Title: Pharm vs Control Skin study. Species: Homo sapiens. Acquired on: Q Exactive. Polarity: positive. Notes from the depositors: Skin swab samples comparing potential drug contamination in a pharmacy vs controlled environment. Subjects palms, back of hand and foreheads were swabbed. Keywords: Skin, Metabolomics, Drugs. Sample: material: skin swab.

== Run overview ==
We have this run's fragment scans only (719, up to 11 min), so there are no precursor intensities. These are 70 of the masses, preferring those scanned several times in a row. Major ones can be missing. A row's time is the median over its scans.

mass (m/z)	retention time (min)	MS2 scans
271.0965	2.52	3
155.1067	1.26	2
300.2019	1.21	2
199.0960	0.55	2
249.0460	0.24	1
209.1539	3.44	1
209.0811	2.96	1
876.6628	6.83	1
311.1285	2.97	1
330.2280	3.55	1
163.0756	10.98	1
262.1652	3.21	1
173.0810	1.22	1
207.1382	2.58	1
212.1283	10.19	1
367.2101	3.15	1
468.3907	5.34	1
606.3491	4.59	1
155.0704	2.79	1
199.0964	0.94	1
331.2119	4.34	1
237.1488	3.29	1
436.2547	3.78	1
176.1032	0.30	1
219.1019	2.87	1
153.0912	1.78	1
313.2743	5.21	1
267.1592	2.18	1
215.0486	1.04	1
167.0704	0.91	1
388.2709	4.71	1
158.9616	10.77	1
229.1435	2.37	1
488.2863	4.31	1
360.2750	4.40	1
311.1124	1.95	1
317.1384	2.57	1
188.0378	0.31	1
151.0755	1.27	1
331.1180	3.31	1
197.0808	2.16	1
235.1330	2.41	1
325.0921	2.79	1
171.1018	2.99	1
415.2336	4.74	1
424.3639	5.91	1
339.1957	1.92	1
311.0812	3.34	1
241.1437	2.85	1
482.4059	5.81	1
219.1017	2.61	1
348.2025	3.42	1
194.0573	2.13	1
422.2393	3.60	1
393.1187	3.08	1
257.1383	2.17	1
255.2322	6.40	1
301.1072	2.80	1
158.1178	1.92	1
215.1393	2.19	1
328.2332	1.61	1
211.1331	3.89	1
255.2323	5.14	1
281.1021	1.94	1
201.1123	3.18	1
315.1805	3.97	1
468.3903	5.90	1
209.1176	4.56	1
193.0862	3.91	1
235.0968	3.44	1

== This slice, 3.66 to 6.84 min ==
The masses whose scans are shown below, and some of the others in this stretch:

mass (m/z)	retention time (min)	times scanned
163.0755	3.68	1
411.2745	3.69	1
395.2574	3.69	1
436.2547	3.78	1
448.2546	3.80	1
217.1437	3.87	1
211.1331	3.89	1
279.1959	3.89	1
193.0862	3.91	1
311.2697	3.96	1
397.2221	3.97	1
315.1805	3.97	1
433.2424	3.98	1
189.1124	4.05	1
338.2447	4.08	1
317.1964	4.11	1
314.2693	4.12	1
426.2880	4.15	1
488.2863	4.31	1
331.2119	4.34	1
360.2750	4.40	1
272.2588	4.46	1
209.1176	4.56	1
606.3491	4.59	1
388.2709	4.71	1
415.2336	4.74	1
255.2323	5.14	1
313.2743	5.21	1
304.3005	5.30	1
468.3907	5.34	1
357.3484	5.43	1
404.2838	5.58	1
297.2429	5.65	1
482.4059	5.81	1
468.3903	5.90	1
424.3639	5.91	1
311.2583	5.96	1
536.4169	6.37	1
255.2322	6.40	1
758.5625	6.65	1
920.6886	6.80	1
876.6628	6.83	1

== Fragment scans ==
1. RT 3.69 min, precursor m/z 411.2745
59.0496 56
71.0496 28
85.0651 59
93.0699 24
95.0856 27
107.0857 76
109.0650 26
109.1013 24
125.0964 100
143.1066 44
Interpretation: The ion is C23H39O6+. Confidence 1.00.
Peak assignments:
- 59.0496 C3H7O+
- 71.0496 C4H7O+
- 85.0651 C5H9O+
- 93.0699 C7H9+
- 95.0856 C7H11+
- 107.0857 C8H11+
- 109.0650 C7H9O+
- 109.1013 C8H13+
- 125.0964 C8H13O+
- 143.1066 C8H15O2+

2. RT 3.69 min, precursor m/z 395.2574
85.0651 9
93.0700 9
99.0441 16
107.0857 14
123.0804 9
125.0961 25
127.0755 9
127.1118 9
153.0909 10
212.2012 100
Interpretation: Low-mass fragments fit 127.1118 C8H15O+, 127.0755 C7H11O2+, 125.0961 C8H13O+, 123.0804 C8H11O+, 107.0857 C8H11+, 99.0441 C5H7O2+, 93.0700 C7H9+, 85.0651 C5H9O+.

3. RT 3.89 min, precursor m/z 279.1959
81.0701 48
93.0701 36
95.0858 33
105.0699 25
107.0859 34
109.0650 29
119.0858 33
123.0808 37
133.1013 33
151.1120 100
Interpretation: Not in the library, but it fragments like FA 18:3;O offset by -16.0313 = -CH4. (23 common, 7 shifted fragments) Ion C17H27O3+, neutral C17H26O3. The formula is firmer than the structure.
Peak assignments:
- 81.0701 C6H9+ (loss of C11H18O3)
- 93.0701 C7H9+ (loss of C10H18O3)
- 95.0858 C7H11+ (loss of C10H16O3)
- 105.0699 C8H9+ (loss of C9H18O3)
- 107.0859 C8H11+ (loss of C9H16O3)
- 109.0650 C7H9O+ (loss of C10H18O2)
- 119.0858 C9H11+ (loss of C8H16O3)
- 123.0808 C8H11O+ (loss of C9H16O2)
- 133.1013 C10H13+ (loss of C7H14O3)
- 151.1120 C10H15O+ (loss of C7H12O2)

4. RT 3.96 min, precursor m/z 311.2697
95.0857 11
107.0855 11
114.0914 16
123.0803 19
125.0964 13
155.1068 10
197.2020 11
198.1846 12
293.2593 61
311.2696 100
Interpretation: Best ion formula, uncertain: C18H35N2O2+. Confidence 0.71.
Peak assignments:
- 95.0857 C7H11+
- 107.0855 C8H11+
- 114.0914 C6H12NO+ (loss of C12H23NO)
- 123.0803 C8H11O+ (loss of C10H24N2O)
- 125.0964 C8H13O+ (loss of C10H22N2O)
- 155.1068 C9H15O2+ (loss of C9H20N2)
- 197.2020 C12H25N2+ (loss of C6H10O2)
- 198.1846 C12H24NO+ (loss of C6H11NO)
- 293.2593 C18H33N2O+ (loss of H2O)
- 311.2696 precursor

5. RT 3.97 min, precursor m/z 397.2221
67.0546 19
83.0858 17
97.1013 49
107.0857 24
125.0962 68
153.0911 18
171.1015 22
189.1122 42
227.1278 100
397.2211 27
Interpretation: The ion is C21H33O7+. This ion alone may not settle the call. Confidence 0.90.
Peak assignments:
- 67.0546 C5H7+
- 83.0858 C6H11+
- 97.1013 C7H13+
- 107.0857 C8H11+
- 125.0962 C8H13O+
- 153.0911 C9H13O2+
- 171.1015 C9H15O3+
- 189.1122 C9H17O4+
- 227.1278 C12H19O4+ (loss of C9H14O3)
- 397.2211 precursor

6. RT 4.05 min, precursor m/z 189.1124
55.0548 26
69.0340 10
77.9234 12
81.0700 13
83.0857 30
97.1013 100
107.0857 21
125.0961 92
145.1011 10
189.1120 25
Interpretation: The ion is C9H17O4+. Confidence 1.00. Class: Fatty Acyls.
Peak assignments:
- 55.0548 C4H7+ (loss of C5H10O4)
- 69.0340 C4H5O+ (loss of C5H12O3)
- 81.0700 C6H9+ (loss of C3H8O4)
- 83.0857 C6H11+ (loss of C3H6O4)
- 97.1013 C7H13+ (loss of C2H4O4)
- 107.0857 C8H11+
- 125.0961 C8H13O+ (loss of CH2O2 + H2O)
- 189.1120 precursor

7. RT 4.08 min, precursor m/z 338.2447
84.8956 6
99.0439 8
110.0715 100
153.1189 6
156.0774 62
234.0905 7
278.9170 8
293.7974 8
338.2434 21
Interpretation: [M+H]+ of C18H31N3O3; probably 2-(dodecanoylamino)-3-(1H-imidazol-5-yl)propanoic acid, CCCCCCCCCCCC(=O)NC(Cc1cnc[nH]1)C(=O)O or a near isomer. Confidence 0.82. Class: Carboxylic acids and derivatives.
Peak assignments:
- 99.0439 C5H7O2+
- 110.0715 C5H8N3+
- 156.0774 C6H10N3O2+ (loss of C12H22O)
- 338.2434 precursor
Chance of each structure for C18H31N3O3 [M+H]+:
- 2-(dodecanoylamino)-3-(1H-imidazol-5-yl)propanoic acid, CCCCCCCCCCCC(=O)NC(Cc1cnc[nH]1)C(=O)O: 49%
- not listed: 51%

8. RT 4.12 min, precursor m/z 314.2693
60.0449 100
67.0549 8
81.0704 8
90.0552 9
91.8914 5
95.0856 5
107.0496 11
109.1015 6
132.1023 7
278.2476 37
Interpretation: Ion C18H36NO3+, likely [M+H]+ of C18H35NO3; structure open. Confidence 0.74.
Peak assignments:
- 60.0449 C2H6NO+
- 67.0549 C5H7+
- 81.0704 C6H9+
- 90.0552 C3H8NO2+
- 95.0856 C7H11+
- 107.0496 C7H7O+
- 109.1015 C8H13+
- 132.1023 C6H14NO2+ (loss of C12H22O)
- 278.2476 C18H32NO+ (loss of 2 H2O)
Chance of each structure for C18H35NO3 [M+H]+:
- Prosopinine, CCC(=O)CCCCCCCCCC1CCC(O)C(CO)N1: 9%
- 12-[5-hydroxy-6-(hydroxymethyl)piperidin-2-yl]dodecan-2-one, CC(=O)CCCCCCCCCCC1CCC(O)C(CO)N1: 7%
- 12-[5-hydroxy-6-(hydroxymethyl)piperidin-2-yl]dodecan-6-one, CCCCCC(=O)CCCCCCC1CCC(O)C(CO)N1: 5%
- not listed: 79%

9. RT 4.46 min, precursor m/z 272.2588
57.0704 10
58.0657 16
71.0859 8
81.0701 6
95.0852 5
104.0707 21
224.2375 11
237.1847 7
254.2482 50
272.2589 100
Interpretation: The ion is C16H34NO2+. Confidence 0.99.
Peak assignments:
- 57.0704 C4H9+
- 58.0657 C3H8N+
- 71.0859 C5H11+
- 81.0701 C6H9+
- 95.0852 C7H11+
- 104.0707 C4H10NO2+ (loss of C12H24)
- 224.2375 C15H30N+ (loss of CH4O2)
- 254.2482 C16H32NO+ (loss of H2O)
- 272.2589 precursor

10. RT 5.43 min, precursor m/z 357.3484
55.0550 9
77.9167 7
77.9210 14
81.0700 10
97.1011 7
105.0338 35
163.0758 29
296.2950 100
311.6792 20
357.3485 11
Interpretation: Ion C21H45N2O2+, likely [M+H]+ of C21H44N2O2; structure open. Confidence 0.82.
Peak assignments:
- 55.0550 C4H7+
- 81.0700 C6H9+
- 97.1011 C7H13+
- 296.2950 C19H38NO+ (loss of C2H7NO)
- 357.3485 precursor
Chance of each structure for C21H44N2O2 [M+H]+:
- 3-(hexadecanoylamino)-N,N-dimethylpropan-1-amine oxide, CCCCCCCCCCCCCCCC(=O)NCCC[N+](C)(C)[O-]: 49%
- not listed: 51%

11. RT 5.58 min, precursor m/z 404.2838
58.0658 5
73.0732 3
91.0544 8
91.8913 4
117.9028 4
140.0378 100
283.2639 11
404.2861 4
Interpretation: [M+H]+ of C21H41NO4S; probably 2-[methyl-[(Z)-octadec-9-enoyl]amino]ethanesulfonic acid, CCCCCCCCC=CCCCCCCCC(=O)N(C)CCS(=O)(=O)O or a near isomer. Confidence 0.70.
Peak assignments:
- 58.0658 C3H8N+
- 91.0544 C7H7+
- 140.0378 C3H10NO3S+
- 283.2639 C18H35O2+ (loss of C3H7NO2S)
- 404.2861 precursor

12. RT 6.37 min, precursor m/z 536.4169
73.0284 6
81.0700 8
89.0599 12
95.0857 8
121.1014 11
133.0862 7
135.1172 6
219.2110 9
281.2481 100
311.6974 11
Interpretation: Ion C28H58NO8+, likely [M+NH4]+ of C28H54O8; structure open. Confidence 0.77.
Peak assignments:
- 73.0284 C3H5O2+
- 81.0700 C6H9+
- 95.0857 C7H11+
- 121.1014 C9H13+
- 135.1172 C10H15+
- 219.2110 C16H27+
- 281.2481 C18H33O2+
Chance of each structure for C28H54O8 [M+NH4]+:
- CCCCCCC=CCCCCCCCC(=O)OCCOCCOCCOCCOCCOCCO (in silico): 20%
- not listed: 80%

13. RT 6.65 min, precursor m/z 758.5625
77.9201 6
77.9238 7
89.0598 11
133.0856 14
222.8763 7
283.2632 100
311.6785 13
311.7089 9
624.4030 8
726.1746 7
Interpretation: Tentatively CCCCCCCCCCCCCCCC(=O)OCCOCCOCCOCCOCCOCCOCCOCCOCCOCCOCCO or a related isomer (C38H76O13, [M+NH4]+). This scan alone may not settle the call. Confidence 0.67.
Peak assignments:
- 89.0598 C4H9O2+
- 133.0856 C6H13O3+
- 283.2632 C18H35O2+

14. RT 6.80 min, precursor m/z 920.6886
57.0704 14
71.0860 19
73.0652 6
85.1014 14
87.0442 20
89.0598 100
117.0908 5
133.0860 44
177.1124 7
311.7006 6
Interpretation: [M+NH4]+ of C46H94O16; probably CCCCCCCCCCCCCCCCOCCOCCOCCOCCOCCOCCOCCOCCOCCOCCOCCOCCOCCOCCOCCO or a near isomer. Confidence 0.71.
Peak assignments:
- 57.0704 C4H9+
- 71.0860 C5H11+
- 73.0652 C4H9O+
- 85.1014 C6H13+
- 87.0442 C4H7O2+
- 89.0598 C4H9O2+
- 117.0908 C6H13O2+
- 133.0860 C6H13O3+
- 177.1124 C8H17O4+

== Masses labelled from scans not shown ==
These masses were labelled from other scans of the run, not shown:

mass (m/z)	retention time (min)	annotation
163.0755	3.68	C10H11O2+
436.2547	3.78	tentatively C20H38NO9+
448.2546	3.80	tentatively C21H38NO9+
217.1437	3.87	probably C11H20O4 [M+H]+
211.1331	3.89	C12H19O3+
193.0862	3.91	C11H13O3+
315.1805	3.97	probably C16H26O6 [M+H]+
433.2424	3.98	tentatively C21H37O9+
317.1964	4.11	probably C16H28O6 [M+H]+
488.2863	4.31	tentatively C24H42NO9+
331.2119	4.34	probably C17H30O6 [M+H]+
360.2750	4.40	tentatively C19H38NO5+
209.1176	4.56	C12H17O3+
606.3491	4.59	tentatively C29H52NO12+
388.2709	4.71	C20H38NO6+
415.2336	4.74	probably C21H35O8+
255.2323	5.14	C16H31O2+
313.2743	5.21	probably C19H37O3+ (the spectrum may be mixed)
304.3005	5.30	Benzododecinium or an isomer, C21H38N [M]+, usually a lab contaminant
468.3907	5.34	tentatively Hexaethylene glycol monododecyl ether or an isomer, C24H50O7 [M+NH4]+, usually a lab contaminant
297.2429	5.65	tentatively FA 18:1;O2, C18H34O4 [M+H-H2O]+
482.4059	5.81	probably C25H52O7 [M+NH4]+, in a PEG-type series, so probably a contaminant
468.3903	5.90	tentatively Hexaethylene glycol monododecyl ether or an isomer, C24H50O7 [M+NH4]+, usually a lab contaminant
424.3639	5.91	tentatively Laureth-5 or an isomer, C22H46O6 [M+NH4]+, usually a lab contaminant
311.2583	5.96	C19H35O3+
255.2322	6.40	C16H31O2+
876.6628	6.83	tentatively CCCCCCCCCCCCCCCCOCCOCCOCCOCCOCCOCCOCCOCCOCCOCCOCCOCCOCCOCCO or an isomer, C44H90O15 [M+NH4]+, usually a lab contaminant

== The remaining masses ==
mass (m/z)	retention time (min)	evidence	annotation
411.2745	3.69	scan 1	C23H39O6+
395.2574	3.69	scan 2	unknown
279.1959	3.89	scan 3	C17H27O3+
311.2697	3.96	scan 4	tentatively C18H35N2O2+
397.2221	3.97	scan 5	probably C21H33O7+
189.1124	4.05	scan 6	C9H17O4+
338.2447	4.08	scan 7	likely 2-(dodecanoylamino)-3-(1H-imidazol-5-yl)propanoic acid or an isomer, C18H31N3O3 [M+H]+
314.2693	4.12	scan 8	probably C18H35NO3 [M+H]+
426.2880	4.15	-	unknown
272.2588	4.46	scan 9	C16H34NO2+
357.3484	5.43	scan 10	probably C21H44N2O2 [M+H]+
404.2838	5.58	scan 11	likely 2-[methyl-[(Z)-octadec-9-enoyl]amino]ethanesulfonic acid or an isomer, C21H41NO4S [M+H]+, usually a lab contaminant
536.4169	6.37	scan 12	probably C28H54O8 [M+NH4]+
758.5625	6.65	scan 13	tentatively CCCCCCCCCCCCCCCC(=O)OCCOCCOCCOCCOCCOCCOCCOCCOCCOCCOCCO or an isomer, C38H76O13 [M+NH4]+, usually a lab contaminant
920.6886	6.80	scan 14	likely CCCCCCCCCCCCCCCCOCCOCCOCCOCCOCCOCCOCCOCCOCCOCCOCCOCCOCCOCCOCCO or an isomer, C46H94O16 [M+NH4]+, usually a lab contaminant